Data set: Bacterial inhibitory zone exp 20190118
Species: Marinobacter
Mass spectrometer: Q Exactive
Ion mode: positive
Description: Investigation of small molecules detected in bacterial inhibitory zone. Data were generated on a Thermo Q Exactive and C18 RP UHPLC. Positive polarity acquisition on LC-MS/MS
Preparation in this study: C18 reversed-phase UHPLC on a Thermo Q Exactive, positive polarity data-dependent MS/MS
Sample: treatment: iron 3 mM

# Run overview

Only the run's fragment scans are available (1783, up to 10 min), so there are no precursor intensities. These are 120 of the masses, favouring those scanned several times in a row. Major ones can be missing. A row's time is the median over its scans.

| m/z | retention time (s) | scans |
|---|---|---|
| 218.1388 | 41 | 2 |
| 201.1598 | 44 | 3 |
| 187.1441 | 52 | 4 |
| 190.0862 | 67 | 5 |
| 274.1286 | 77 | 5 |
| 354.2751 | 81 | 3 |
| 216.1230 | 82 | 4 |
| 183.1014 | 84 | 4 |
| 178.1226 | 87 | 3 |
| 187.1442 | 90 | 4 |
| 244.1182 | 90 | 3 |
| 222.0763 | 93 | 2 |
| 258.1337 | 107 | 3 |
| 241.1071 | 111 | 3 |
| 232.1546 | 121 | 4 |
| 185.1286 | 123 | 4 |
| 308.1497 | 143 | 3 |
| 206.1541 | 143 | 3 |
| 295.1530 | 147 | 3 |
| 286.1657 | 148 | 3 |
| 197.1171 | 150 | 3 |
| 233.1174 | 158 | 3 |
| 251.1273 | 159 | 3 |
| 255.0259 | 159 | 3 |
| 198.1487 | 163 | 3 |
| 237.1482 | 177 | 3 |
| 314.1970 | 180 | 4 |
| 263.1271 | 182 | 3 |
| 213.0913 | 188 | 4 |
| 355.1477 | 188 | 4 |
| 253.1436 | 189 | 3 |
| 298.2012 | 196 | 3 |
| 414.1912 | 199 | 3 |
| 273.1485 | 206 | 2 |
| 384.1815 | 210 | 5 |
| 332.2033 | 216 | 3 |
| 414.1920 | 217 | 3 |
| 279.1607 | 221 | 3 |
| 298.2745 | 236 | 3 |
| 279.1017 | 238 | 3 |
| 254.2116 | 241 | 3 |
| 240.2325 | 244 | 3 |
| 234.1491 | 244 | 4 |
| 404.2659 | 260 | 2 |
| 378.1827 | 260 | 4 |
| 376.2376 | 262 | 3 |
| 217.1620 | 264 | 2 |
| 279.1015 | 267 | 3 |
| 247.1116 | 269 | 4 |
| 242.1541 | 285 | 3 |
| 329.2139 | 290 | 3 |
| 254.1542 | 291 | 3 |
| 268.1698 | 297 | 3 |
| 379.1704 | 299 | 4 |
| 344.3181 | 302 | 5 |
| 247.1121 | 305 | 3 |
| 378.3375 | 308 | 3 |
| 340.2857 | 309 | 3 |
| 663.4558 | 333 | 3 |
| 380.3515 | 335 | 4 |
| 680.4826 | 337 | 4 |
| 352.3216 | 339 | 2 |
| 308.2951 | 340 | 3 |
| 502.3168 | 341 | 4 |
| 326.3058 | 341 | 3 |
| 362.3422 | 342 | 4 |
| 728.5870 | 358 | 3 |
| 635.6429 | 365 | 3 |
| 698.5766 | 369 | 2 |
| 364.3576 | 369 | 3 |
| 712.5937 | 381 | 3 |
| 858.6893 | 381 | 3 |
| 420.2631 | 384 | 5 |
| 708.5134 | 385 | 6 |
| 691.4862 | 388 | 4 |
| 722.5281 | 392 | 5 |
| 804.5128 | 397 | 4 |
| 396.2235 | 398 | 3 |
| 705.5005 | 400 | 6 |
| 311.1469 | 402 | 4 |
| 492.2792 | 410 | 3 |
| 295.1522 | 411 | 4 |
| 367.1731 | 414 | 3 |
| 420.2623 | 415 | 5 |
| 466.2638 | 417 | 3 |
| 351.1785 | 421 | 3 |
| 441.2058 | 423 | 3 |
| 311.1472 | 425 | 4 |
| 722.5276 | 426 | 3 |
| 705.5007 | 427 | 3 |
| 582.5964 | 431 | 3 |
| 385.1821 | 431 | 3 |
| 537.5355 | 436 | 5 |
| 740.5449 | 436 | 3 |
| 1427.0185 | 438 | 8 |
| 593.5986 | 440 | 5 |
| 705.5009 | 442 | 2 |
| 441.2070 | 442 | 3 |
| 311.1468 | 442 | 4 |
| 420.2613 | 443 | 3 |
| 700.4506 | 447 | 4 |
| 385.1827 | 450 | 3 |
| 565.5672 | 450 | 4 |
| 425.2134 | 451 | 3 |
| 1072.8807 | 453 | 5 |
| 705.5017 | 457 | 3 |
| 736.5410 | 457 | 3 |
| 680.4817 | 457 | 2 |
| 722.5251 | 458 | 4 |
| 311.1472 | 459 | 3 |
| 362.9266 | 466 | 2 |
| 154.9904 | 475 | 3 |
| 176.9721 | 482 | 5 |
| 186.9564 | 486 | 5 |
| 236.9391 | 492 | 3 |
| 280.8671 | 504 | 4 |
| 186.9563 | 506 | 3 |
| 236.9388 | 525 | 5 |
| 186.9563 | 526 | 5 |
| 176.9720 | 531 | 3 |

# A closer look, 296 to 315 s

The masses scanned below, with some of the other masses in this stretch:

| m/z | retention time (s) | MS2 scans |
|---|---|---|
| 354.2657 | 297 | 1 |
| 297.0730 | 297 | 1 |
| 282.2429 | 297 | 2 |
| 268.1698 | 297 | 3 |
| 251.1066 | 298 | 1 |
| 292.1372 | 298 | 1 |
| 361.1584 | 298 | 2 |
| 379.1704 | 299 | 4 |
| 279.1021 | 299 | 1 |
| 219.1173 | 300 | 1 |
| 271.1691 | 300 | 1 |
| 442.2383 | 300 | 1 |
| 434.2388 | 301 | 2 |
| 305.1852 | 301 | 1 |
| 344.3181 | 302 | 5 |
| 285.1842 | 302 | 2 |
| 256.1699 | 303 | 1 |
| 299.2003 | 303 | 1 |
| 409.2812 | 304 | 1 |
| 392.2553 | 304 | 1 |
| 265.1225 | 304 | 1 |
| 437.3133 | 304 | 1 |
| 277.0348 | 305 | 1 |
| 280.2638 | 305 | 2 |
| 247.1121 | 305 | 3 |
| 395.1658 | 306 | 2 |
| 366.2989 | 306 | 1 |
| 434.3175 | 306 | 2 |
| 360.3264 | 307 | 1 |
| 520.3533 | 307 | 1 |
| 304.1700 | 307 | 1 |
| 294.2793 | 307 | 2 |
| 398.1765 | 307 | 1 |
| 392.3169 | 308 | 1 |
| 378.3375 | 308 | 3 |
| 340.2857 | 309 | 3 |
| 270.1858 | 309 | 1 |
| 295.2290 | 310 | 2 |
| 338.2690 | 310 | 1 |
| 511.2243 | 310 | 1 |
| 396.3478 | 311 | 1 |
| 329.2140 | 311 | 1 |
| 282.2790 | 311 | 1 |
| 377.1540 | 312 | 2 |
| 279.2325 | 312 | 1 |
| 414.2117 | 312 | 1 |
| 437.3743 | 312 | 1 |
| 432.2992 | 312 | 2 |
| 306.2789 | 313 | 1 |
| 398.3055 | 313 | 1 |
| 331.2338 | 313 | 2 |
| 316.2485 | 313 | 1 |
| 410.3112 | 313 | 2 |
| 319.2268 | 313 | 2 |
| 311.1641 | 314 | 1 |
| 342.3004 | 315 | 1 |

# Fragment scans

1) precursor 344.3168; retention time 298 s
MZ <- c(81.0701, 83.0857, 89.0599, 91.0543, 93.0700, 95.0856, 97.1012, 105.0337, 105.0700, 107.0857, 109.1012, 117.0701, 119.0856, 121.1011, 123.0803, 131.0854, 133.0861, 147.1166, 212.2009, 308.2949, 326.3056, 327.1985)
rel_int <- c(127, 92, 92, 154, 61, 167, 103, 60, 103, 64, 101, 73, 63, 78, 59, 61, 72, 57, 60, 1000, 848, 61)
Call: Ion C20H42NO3+, likely [M+H]+ of C20H41NO3; structure open.
Peaks:
326.3056 C20H40NO2+ (loss of H2O)
308.2949 C20H38NO+ (loss of 2 H2O)
212.2009 C13H26NO+ (loss of C7H16O2)
147.1166 C11H15+
131.0854 C10H11+
121.1011 C9H13+
119.0856 C9H11+
117.0701 C9H9+
109.1012 C8H13+
107.0857 C8H11+
105.0700 C8H9+
97.1012 C7H13+
95.0856 C7H11+
93.0700 C7H9+
91.0543 C7H7+
83.0857 C6H11+
81.0701 C6H9+

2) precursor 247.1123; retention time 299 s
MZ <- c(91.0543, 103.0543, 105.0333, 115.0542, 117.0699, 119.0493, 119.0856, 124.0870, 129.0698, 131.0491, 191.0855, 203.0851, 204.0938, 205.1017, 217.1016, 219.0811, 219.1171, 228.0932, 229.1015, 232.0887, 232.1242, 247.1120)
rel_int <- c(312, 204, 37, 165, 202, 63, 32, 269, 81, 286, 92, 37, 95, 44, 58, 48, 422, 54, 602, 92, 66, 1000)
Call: The ion is C18H15O+.
Peaks:
247.1120 C18H15O+ precursor
232.0887 C17H12O+•
229.1015 C18H13+ (loss of H2O)
219.1171 C17H15+ (loss of CO)
219.0811 C16H11O+ (loss of C2H4)
217.1016 C17H13+ (loss of CH2O)
205.1017 C16H13+ (loss of C2H2O)
204.0938 C16H12+•
203.0851 C16H11+ (loss of C2H4O)
191.0855 C15H11+ (loss of C3H4O)
131.0491 C9H7O+ (loss of C9H8)
129.0698 C10H9+ (loss of C8H6O)
119.0493 C8H7O+ (loss of C10H8)
117.0699 C9H9+ (loss of C9H6O)
115.0542 C9H7+ (loss of C9H8O)
105.0333 C7H5O+ (loss of C11H10)
103.0543 C8H7+ (loss of C10H8O)
91.0543 C7H7+ (loss of C11H8O)

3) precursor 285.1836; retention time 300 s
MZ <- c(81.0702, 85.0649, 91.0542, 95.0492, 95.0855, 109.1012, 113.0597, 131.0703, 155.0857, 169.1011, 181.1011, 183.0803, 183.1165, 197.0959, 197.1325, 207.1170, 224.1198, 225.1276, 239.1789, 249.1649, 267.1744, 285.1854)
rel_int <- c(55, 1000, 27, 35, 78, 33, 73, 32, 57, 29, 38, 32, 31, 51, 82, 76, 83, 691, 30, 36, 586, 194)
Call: The ion is C19H25O2+.
Peaks:
285.1854 C19H25O2+ precursor
267.1744 C19H23O+ (loss of H2O)
225.1276 C16H17O+ (loss of C3H8O)
207.1170 C16H15+
197.1325 C15H17+ (loss of C4H8O2)
197.0959 C14H13O+ (loss of C5H12O)
155.0857 C12H11+ (loss of C7H14O2)
113.0597 C6H9O2+ (loss of C13H16)
95.0855 C7H11+ (loss of C12H14O2)
85.0649 C5H9O+
81.0702 C6H9+

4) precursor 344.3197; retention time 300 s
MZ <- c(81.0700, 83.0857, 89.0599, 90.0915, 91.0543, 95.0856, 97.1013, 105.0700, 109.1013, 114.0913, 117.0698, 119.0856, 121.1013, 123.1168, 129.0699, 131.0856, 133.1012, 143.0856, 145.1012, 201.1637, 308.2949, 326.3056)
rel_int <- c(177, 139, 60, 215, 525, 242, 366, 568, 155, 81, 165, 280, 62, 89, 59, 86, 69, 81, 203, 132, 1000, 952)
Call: By mass alone: 143.0856 C11H11+, 133.1012 C10H13+, 131.0856 C10H11+, 129.0699 C10H9+, 123.1168 C9H15+, 121.1013 C9H13+, 119.0856 C9H11+, 117.0698 C9H9+, 109.1013 C8H13+, 105.0700 C8H9+, 97.1013 C7H13+, 95.0856 C7H11+, 91.0543 C7H7+, 90.0915 C4H12NO+, 89.0599 C4H9O2+, 83.0857 C6H11+, 81.0700 C6H9+. Possible markers: 91.0543 (benzyl or tropylium). No confident formula. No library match.

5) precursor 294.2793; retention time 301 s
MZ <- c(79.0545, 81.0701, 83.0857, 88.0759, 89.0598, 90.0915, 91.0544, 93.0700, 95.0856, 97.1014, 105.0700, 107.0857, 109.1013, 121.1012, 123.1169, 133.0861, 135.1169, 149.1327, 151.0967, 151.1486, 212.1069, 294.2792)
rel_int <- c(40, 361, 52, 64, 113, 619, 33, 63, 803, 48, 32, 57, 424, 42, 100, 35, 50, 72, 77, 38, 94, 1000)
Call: Ion formula probably C19H36NO+.
Peaks:
294.2792 C19H36NO+ precursor
151.1486 C11H19+ (loss of C8H17NO)
149.1327 C11H17+ (loss of C8H19NO)
135.1169 C10H15+ (loss of C9H21NO)
123.1169 C9H15+ (loss of C10H21NO)
121.1012 C9H13+ (loss of C10H23NO)
109.1013 C8H13+ (loss of C11H23NO)
107.0857 C8H11+ (loss of C11H25NO)
97.1014 C7H13+ (loss of C12H23NO)
95.0856 C7H11+ (loss of C12H25NO)
93.0700 C7H9+
91.0544 C7H7+
90.0915 C4H12NO+
88.0759 C4H10NO+
83.0857 C6H11+
81.0701 C6H9+
79.0545 C6H7+

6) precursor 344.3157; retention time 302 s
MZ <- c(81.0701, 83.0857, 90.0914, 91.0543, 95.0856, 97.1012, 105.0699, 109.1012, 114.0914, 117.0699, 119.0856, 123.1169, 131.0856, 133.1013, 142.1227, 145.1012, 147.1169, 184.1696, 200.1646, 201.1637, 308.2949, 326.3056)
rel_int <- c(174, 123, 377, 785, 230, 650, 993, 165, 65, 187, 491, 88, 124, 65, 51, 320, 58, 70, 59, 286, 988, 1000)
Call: Ion C20H42NO3+, likely [M+H]+ of C20H41NO3; structure open.
Peaks:
326.3056 C20H40NO2+ (loss of H2O)
308.2949 C20H38NO+ (loss of 2 H2O)
200.1646 C11H22NO2+ (loss of C9H20O)
184.1696 C11H22NO+ (loss of C9H20O2)
147.1169 C11H15+
145.1012 C11H13+
142.1227 C8H16NO+
133.1013 C10H13+
131.0856 C10H11+
123.1169 C9H15+
119.0856 C9H11+
117.0699 C9H9+
114.0914 C6H12NO+
109.1012 C8H13+
105.0699 C8H9+
97.1012 C7H13+
95.0856 C7H11+
91.0543 C7H7+
90.0914 C4H12NO+
83.0857 C6H11+
81.0701 C6H9+

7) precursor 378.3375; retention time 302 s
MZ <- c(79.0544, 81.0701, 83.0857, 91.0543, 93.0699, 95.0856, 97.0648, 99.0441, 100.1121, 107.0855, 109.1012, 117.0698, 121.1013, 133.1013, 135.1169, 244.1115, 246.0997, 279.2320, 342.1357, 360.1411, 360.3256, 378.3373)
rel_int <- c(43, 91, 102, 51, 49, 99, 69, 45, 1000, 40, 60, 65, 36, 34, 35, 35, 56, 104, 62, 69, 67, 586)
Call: Ion C24H44NO2+, likely [M+H]+ of C24H43NO2; structure open.
Peaks:
378.3373 C24H44NO2+ precursor
360.3256 C24H42NO+ (loss of H2O)
279.2320 C18H31O2+ (loss of C6H13N)
117.0698 C9H9+
109.1012 C8H13+
100.1121 C6H14N+
99.0441 C5H7O2+
97.0648 C6H9O+
95.0856 C7H11+
93.0699 C7H9+
91.0543 C7H7+
83.0857 C6H11+
81.0701 C6H9+
79.0544 C6H7+

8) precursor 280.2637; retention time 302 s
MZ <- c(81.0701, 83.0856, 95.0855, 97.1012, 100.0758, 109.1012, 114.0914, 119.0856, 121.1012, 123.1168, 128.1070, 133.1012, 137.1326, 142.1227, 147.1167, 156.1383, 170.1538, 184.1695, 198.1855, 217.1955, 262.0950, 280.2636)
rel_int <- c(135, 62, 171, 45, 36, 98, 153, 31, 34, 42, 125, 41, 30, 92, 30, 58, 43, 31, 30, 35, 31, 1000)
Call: The ion is C18H34NO+.
Peaks:
280.2636 C18H34NO+ precursor
217.1955 C16H25+
198.1855 C12H24NO+ (loss of C6H10)
184.1695 C11H22NO+ (loss of C7H12)
170.1538 C10H20NO+ (loss of C8H14)
156.1383 C9H18NO+ (loss of C9H16)
147.1167 C11H15+
142.1227 C8H16NO+ (loss of C10H18)
137.1326 C10H17+ (loss of C8H17NO)
133.1012 C10H13+
128.1070 C7H14NO+ (loss of C11H20)
123.1168 C9H15+ (loss of C9H19NO)
121.1012 C9H13+ (loss of C9H21NO)
119.0856 C9H11+
114.0914 C6H12NO+ (loss of C12H22)
109.1012 C8H13+ (loss of C10H21NO)
100.0758 C5H10NO+ (loss of C13H24)
97.1012 C7H13+ (loss of C11H21NO)
95.0855 C7H11+ (loss of C11H23NO)
83.0856 C6H11+ (loss of C12H23NO)
81.0701 C6H9+ (loss of C12H25NO)

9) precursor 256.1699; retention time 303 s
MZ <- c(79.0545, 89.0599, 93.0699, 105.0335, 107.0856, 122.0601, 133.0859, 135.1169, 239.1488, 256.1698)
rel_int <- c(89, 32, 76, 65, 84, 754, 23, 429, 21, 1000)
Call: The ion is C17H22NO+. Likely class: Benzene and substituted derivatives.
Peaks:
256.1698 C17H22NO+ precursor
135.1169 C10H15+ (loss of C7H7NO)
122.0601 C7H8NO+ (loss of C10H14)
107.0856 C8H11+ (loss of C9H11NO)
105.0335 C7H5O+ (loss of C10H17N)
93.0699 C7H9+ (loss of C10H13NO)
79.0545 C6H7+ (loss of C11H15NO)

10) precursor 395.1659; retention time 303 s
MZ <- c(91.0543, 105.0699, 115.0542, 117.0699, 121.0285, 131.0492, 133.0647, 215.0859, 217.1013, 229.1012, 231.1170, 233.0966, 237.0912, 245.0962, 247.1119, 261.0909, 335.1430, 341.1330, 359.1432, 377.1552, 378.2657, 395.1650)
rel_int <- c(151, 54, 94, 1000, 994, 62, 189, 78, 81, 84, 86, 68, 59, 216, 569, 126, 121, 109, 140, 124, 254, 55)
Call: Likely calcium adduct ion: CaC15H33NO6S+.

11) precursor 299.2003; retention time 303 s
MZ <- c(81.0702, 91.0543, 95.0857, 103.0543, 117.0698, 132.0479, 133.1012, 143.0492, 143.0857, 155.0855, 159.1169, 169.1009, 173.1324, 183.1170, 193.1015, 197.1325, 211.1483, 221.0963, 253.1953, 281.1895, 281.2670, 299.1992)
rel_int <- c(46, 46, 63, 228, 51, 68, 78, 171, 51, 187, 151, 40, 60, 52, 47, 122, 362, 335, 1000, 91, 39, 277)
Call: Ion formula probably C20H27O2+.
Peaks:
299.1992 C20H27O2+ precursor
281.1895 C20H25O+ (loss of H2O)
253.1953 C19H25+ (loss of CH2O2)
211.1483 C16H19+ (loss of C4H8O2)
197.1325 C15H17+ (loss of C5H10O2)
183.1170 C14H15+ (loss of C6H12O2)
173.1324 C13H17+ (loss of C7H10O2)
169.1009 C13H13+ (loss of C7H14O2)
159.1169 C12H15+ (loss of C8H12O2)
155.0855 C12H11+ (loss of C8H16O2)
143.0857 C11H11+ (loss of C9H16O2)
143.0492 C10H7O+ (loss of C10H20O)
133.1012 C10H13+ (loss of C10H14O2)
117.0698 C9H9+ (loss of C11H18O2)
103.0543 C8H7+ (loss of C12H20O2)
95.0857 C7H11+
91.0543 C7H7+
81.0702 C6H9+

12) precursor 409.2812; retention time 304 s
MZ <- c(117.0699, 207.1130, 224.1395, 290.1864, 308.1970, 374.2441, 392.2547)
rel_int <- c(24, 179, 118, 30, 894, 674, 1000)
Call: Ion formula probably C21H37N4O4+.
Ranked candidates for C21H33N3O4 [M+NH4]+:
CC(C)(C)C(=O)Nc1cc(NC(=O)C(C)(C)C)c(O)c(NC(=O)C(C)(C)C)c1 (in silico): 17%
not listed: 83%
Peaks:
392.2547 C21H34N3O4+ (loss of NH3)
374.2441 C21H32N3O3+ (loss of H2O + NH3)
308.1970 C16H26N3O3+ (loss of C5H11NO)
224.1395 C11H18N3O2+ (loss of C10H19NO2)
207.1130 C11H15N2O2+

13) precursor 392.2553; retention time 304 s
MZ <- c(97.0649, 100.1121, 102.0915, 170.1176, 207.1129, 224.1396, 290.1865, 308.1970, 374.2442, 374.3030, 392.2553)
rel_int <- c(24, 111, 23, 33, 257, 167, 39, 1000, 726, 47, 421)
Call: The ion is C21H34N3O4+. Likely class: Benzene and substituted derivatives.
Peaks:
392.2553 C21H34N3O4+ precursor
374.2442 C21H32N3O3+ (loss of H2O)
308.1970 C16H26N3O3+ (loss of C5H8O)
224.1396 C11H18N3O2+ (loss of C10H16O2)
207.1129 C11H15N2O2+ (loss of C10H19NO2)
100.1121 C6H14N+

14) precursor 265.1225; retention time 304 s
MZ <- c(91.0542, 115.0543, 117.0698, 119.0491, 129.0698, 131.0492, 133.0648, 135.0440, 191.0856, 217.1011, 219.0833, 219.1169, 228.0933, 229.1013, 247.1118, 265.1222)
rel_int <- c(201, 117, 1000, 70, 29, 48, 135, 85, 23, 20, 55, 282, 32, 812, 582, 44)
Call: The ion is C18H17O2+.
Peaks:
265.1222 C18H17O2+ precursor
247.1118 C18H15O+ (loss of H2O)
229.1013 C18H13+ (loss of 2 H2O)
219.1169 C17H15+ (loss of CH2O2)
135.0440 C8H7O2+ (loss of C10H10)
133.0648 C9H9O+ (loss of C9H8O)
131.0492 C9H7O+ (loss of C9H10O)
119.0491 C8H7O+ (loss of C10H10O)
117.0698 C9H9+ (loss of C9H8O2)
115.0543 C9H7+ (loss of C9H10O2)
91.0542 C7H7+ (loss of C11H10O2)

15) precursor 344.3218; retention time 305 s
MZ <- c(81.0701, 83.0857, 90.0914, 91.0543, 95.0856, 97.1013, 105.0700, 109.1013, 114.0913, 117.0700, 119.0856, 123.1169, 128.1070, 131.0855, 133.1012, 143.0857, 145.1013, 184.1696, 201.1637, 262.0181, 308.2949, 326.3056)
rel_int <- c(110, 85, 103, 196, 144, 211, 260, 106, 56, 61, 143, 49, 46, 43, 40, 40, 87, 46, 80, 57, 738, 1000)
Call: By mass alone: 119.0856 C9H11+, 117.0700 C9H9+, 109.1013 C8H13+, 105.0700 C8H9+, 97.1013 C7H13+, 95.0856 C7H11+, 91.0543 C7H7+, 90.0914 C4H12NO+, 83.0857 C6H11+, 81.0701 C6H9+. Possible markers: 91.0543 (benzyl or tropylium). No confident formula. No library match.

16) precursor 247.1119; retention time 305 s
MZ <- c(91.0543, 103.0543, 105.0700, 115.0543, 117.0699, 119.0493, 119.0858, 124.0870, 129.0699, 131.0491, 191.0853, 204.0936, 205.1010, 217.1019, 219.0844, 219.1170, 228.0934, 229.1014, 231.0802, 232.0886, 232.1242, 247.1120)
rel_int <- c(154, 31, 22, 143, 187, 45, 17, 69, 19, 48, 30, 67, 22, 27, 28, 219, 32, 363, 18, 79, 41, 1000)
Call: The ion is C18H15O+.
Peaks:
247.1120 C18H15O+ precursor
232.0886 C17H12O+•
231.0802 C17H11O+ (loss of CH4)
229.1014 C18H13+ (loss of H2O)
219.1170 C17H15+ (loss of CO)
217.1019 C17H13+ (loss of CH2O)
205.1010 C16H13+ (loss of C2H2O)
204.0936 C16H12+•
191.0853 C15H11+ (loss of C3H4O)
131.0491 C9H7O+ (loss of C9H8)
129.0699 C10H9+ (loss of C8H6O)
119.0493 C8H7O+ (loss of C10H8)
117.0699 C9H9+ (loss of C9H6O)
115.0543 C9H7+ (loss of C9H8O)
105.0700 C8H9+ (loss of C10H6O)
103.0543 C8H7+ (loss of C10H8O)
91.0543 C7H7+ (loss of C11H8O)

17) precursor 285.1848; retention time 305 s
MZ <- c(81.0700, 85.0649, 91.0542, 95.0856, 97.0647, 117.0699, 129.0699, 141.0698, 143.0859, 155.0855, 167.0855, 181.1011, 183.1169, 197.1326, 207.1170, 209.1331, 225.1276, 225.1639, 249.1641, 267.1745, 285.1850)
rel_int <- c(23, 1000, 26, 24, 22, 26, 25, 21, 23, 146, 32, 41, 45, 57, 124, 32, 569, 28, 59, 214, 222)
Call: The ion is C19H25O2+.
Peaks:
285.1850 C19H25O2+ precursor
267.1745 C19H23O+ (loss of H2O)
249.1641 C19H21+ (loss of 2 H2O)
225.1276 C16H17O+ (loss of C3H8O)
207.1170 C16H15+
197.1326 C15H17+ (loss of C4H8O2)
183.1169 C14H15+ (loss of C5H10O2)
181.1011 C14H13+ (loss of C5H12O2)
155.0855 C12H11+ (loss of C7H14O2)
85.0649 C5H9O+

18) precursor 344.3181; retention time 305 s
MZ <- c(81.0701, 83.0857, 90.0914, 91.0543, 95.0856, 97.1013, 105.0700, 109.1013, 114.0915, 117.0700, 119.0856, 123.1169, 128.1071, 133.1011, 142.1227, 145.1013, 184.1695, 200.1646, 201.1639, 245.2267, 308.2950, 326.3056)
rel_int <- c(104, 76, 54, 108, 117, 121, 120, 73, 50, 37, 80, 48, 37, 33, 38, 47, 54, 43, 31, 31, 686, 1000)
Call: Ion C20H42NO3+, likely [M+H]+ of C20H41NO3; structure open. A better scan would help confirm this.
Peaks:
326.3056 C20H40NO2+ (loss of H2O)
308.2950 C20H38NO+ (loss of 2 H2O)
200.1646 C11H22NO2+ (loss of C9H20O)
184.1695 C11H22NO+ (loss of C9H20O2)
145.1013 C11H13+
123.1169 C9H15+
119.0856 C9H11+
114.0915 C6H12NO+
109.1013 C8H13+
105.0700 C8H9+
97.1013 C7H13+
95.0856 C7H11+
91.0543 C7H7+
90.0914 C4H12NO+
83.0857 C6H11+
81.0701 C6H9+

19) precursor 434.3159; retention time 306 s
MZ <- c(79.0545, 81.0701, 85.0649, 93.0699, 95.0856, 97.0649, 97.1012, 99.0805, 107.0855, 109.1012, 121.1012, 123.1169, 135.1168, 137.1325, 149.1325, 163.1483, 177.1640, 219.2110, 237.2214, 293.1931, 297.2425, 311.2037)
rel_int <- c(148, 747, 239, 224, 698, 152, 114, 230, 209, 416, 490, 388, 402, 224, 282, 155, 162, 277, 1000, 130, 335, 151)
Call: By mass alone: 163.1483 C12H19+, 149.1325 C11H17+, 137.1325 C10H17+, 135.1168 C10H15+, 123.1169 C9H15+, 121.1012 C9H13+, 109.1012 C8H13+, 107.0855 C8H11+, 97.1012 C7H13+, 95.0856 C7H11+, 93.0699 C7H9+, 81.0701 C6H9+, 79.0545 C6H7+. Formula candidates: C28H40N3O+, score 0.17. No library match.

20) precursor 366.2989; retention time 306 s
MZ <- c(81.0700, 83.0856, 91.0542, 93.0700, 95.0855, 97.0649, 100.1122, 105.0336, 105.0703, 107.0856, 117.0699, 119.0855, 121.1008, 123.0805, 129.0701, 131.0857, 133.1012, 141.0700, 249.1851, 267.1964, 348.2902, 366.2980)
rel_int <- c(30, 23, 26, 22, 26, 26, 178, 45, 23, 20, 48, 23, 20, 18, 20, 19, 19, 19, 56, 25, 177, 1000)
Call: Comes out with scan 1, and together they fit one molecule, C20H41NO3, as [M+H]+ there and [M+Na]+ here. The ion is then C20H41NNaO3+.
Peaks:
366.2980 C20H41NNaO3+ precursor
348.2902 C20H39NNaO2+ (loss of H2O)
133.1012 C10H13+
131.0857 C10H11+
121.1008 C9H13+
119.0855 C9H11+
117.0699 C9H9+
107.0856 C8H11+
105.0703 C8H9+
100.1122 C6H14N+
97.0649 C6H9O+
95.0855 C7H11+
93.0700 C7H9+
91.0542 C7H7+
83.0856 C6H11+
81.0700 C6H9+

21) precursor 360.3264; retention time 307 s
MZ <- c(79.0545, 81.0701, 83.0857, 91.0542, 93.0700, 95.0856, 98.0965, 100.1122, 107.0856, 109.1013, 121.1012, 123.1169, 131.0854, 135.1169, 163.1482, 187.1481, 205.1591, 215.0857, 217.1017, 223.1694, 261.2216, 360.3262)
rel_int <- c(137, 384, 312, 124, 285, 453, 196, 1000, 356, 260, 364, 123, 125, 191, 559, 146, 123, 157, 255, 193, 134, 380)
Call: Appears at about the same time as scan 7, and together they fit one molecule, C24H43NO2, as [M+H]+ there and [M+H-H2O]+ here. That would make the ion C24H42NO+.
Peaks:
360.3262 C24H42NO+ precursor
261.2216 C18H29O+ (loss of C6H13N)
205.1591 C14H21O+ (loss of C10H21N)
187.1481 C14H19+ (loss of C10H23NO)
163.1482 C12H19+ (loss of C12H23NO)
135.1169 C10H15+
131.0854 C10H11+
123.1169 C9H15+
121.1012 C9H13+
109.1013 C8H13+
107.0856 C8H11+
100.1122 C6H14N+
98.0965 C6H12N+
95.0856 C7H11+
93.0700 C7H9+
91.0542 C7H7+
83.0857 C6H11+
81.0701 C6H9+
79.0545 C6H7+

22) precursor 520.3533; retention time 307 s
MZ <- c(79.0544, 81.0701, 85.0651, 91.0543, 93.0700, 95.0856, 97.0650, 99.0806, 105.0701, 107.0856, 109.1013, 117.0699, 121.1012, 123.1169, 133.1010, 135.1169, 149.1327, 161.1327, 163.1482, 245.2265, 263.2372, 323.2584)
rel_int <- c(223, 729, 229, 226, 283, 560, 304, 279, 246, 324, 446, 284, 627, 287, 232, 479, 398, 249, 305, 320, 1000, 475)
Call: By mass alone: 163.1482 C12H19+, 161.1327 C12H17+, 149.1327 C11H17+, 135.1169 C10H15+, 133.1010 C10H13+, 123.1169 C9H15+, 121.1012 C9H13+, 117.0699 C9H9+, 109.1013 C8H13+, 107.0856 C8H11+, 105.0701 C8H9+, 95.0856 C7H11+, 93.0700 C7H9+, 91.0543 C7H7+, 81.0701 C6H9+, 79.0544 C6H7+. Possible markers: 91.0543 (benzyl or tropylium). Formula candidates: C30H51NO4P+, score 0.08. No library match.

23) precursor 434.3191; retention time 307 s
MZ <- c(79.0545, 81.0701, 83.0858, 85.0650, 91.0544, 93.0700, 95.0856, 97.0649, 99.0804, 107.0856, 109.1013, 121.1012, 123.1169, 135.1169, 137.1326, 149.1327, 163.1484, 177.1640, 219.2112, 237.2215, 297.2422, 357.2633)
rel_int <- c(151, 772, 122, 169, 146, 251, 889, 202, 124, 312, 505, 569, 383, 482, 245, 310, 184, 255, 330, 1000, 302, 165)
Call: By mass alone: 163.1484 C12H19+, 149.1327 C11H17+, 137.1326 C10H17+, 135.1169 C10H15+, 123.1169 C9H15+, 121.1012 C9H13+, 109.1013 C8H13+, 107.0856 C8H11+, 95.0856 C7H11+, 93.0700 C7H9+, 91.0544 C7H7+, 83.0858 C6H11+, 81.0701 C6H9+, 79.0545 C6H7+. No confident formula. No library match.

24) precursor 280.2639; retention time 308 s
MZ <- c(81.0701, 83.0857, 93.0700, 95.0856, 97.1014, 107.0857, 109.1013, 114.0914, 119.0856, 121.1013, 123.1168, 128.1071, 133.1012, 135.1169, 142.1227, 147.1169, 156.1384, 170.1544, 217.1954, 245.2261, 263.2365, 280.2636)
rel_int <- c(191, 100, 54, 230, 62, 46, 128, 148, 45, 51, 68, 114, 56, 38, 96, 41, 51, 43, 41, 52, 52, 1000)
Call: The ion is C18H34NO+.
Peaks:
280.2636 C18H34NO+ precursor
263.2365 C18H31O+ (loss of NH3)
245.2261 C18H29+ (loss of H2O + NH3)
217.1954 C16H25+
170.1544 C10H20NO+ (loss of C8H14)
156.1384 C9H18NO+ (loss of C9H16)
147.1169 C11H15+
142.1227 C8H16NO+ (loss of C10H18)
135.1169 C10H15+ (loss of C8H19NO)
133.1012 C10H13+
128.1071 C7H14NO+ (loss of C11H20)
123.1168 C9H15+ (loss of C9H19NO)
121.1013 C9H13+ (loss of C9H21NO)
119.0856 C9H11+
114.0914 C6H12NO+ (loss of C12H22)
109.1013 C8H13+ (loss of C10H21NO)
107.0857 C8H11+ (loss of C10H23NO)
97.1014 C7H13+ (loss of C11H21NO)
95.0856 C7H11+ (loss of C11H23NO)
93.0700 C7H9+ (loss of C11H25NO)
83.0857 C6H11+ (loss of C12H23NO)
81.0701 C6H9+ (loss of C12H25NO)

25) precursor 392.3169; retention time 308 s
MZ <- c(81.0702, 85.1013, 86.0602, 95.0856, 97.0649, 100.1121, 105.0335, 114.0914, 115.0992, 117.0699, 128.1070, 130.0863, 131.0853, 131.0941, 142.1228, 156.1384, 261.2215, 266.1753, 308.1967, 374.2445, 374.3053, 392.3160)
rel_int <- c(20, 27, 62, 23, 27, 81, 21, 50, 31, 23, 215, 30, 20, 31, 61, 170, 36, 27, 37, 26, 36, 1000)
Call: Ion formula probably C24H42NO3+.
Peaks:
392.3160 C24H42NO3+ precursor
374.3053 C24H40NO2+ (loss of H2O)
266.1753 C15H24NO3+ (loss of C9H18)
261.2215 C18H29O+ (loss of C6H13NO2)
156.1384 C9H18NO+
142.1228 C8H16NO+
131.0853 C10H11+
130.0863 C6H12NO2+
128.1070 C7H14NO+
117.0699 C9H9+
114.0914 C6H12NO+
105.0335 C7H5O+
100.1121 C6H14N+
97.0649 C6H9O+
95.0856 C7H11+
86.0602 C4H8NO+
85.1013 C6H13+
81.0702 C6H9+

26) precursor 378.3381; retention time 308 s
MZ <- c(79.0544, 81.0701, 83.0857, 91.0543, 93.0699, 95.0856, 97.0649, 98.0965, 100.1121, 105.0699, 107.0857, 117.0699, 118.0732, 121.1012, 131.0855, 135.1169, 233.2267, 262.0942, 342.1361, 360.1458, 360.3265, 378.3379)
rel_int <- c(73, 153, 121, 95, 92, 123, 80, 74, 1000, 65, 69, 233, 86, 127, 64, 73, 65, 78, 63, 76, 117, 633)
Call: Ion C24H44NO2+, likely [M+H]+ of C24H43NO2; structure open.
Peaks:
378.3379 C24H44NO2+ precursor
360.3265 C24H42NO+ (loss of H2O)
233.2267 C17H29+ (loss of C7H15NO2)
135.1169 C10H15+
131.0855 C10H11+
121.1012 C9H13+
117.0699 C9H9+
107.0857 C8H11+
105.0699 C8H9+
100.1121 C6H14N+
98.0965 C6H12N+
97.0649 C6H9O+
95.0856 C7H11+
93.0699 C7H9+
91.0543 C7H7+
83.0857 C6H11+
81.0701 C6H9+
79.0544 C6H7+

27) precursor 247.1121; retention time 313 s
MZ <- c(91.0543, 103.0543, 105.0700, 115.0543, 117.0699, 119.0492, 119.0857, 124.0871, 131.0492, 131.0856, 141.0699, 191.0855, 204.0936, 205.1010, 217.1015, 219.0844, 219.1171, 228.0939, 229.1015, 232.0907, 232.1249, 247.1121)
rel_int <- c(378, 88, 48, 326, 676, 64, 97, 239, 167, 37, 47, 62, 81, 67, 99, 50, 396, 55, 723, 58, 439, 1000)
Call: Ion C18H15O+, likely [M+H]+ of C18H14O; structure open.
Peaks:
247.1121 C18H15O+ precursor
229.1015 C18H13+ (loss of H2O)
219.1171 C17H15+ (loss of CO)
217.1015 C17H13+ (loss of CH2O)
205.1010 C16H13+ (loss of C2H2O)
204.0936 C16H12+•
191.0855 C15H11+ (loss of C3H4O)
141.0699 C11H9+ (loss of C7H6O)
131.0856 C10H11+ (loss of C8H4O)
131.0492 C9H7O+ (loss of C9H8)
119.0492 C8H7O+ (loss of C10H8)
117.0699 C9H9+ (loss of C9H6O)
115.0543 C9H7+ (loss of C9H8O)
105.0700 C8H9+ (loss of C10H6O)
103.0543 C8H7+ (loss of C10H8O)
91.0543 C7H7+ (loss of C11H8O)

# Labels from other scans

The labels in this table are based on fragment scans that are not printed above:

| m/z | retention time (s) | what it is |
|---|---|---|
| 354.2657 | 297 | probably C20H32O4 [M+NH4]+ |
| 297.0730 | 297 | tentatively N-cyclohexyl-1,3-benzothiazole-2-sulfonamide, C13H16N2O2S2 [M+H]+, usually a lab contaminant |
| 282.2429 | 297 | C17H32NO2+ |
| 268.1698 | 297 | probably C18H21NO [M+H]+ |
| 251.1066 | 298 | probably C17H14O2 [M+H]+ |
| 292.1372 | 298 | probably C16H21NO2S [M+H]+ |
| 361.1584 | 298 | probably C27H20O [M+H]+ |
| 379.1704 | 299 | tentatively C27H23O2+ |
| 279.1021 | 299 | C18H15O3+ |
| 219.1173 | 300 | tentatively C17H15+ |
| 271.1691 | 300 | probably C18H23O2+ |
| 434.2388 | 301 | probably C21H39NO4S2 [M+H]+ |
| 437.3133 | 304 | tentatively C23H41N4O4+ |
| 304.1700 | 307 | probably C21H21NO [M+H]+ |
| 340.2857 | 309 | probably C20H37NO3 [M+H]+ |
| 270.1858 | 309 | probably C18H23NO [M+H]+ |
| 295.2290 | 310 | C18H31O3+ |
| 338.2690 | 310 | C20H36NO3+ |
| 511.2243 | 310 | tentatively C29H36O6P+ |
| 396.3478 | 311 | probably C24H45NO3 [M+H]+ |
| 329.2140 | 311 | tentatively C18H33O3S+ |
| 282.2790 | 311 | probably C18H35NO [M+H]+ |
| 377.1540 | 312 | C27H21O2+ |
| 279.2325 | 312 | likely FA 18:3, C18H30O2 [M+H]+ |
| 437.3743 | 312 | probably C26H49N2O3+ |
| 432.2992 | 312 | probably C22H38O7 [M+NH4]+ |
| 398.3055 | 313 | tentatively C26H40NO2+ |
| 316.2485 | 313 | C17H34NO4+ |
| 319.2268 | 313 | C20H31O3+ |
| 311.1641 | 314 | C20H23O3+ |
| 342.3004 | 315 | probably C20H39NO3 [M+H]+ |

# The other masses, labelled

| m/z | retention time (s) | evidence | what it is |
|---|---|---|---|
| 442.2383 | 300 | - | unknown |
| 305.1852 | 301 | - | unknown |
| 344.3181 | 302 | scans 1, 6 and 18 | probably C20H41NO3 [M+H]+ |
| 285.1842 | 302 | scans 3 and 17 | C19H25O2+ |
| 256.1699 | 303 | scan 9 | C17H22NO+ |
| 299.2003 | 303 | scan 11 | tentatively C20H27O2+ |
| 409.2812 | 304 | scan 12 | tentatively C21H37N4O4+ |
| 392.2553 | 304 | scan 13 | C21H34N3O4+ |
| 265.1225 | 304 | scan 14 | C18H17O2+ |
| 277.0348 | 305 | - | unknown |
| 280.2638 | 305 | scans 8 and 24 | C18H34NO+ |
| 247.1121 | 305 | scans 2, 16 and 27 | probably C18H14O [M+H]+ |
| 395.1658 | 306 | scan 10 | probably a calcium adduct ion |
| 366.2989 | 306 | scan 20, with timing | probably [M+Na]+ of the molecule that gives 344.3181 (C20H41NO3) |
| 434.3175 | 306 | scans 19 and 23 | unknown |
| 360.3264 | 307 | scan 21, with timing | probably [M+H-2H2O]+ of the molecule that gives 396.3478 (C24H45NO3) |
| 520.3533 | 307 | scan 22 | unknown |
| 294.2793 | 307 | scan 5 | tentatively C19H36NO+ |
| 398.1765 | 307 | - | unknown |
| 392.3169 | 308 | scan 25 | tentatively C24H42NO3+ |
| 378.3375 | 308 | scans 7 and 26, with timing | probably [M+H-H2O]+ of the molecule that gives 396.3478 (C24H45NO3) |
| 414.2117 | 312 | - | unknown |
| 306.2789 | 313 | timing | probably [M+H-2H2O]+ of the molecule that gives 342.3004 (C20H39NO3) |
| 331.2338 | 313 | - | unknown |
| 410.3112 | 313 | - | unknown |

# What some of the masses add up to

- At 302 s, 2 masses probably come from one molecule, C20H41NO3: 344.3181 [M+H]+ and 366.2989 [M+Na]+.
- At 311 s, 3 masses probably come from one molecule, C24H45NO3: 396.3478 [M+H]+, 378.3375 [M+H-H2O]+ and 360.3264 [M+H-2H2O]+.
- At 315 s, 2 masses probably come from one molecule, C20H39NO3: 342.3004 [M+H]+ and 306.2789 [M+H-2H2O]+.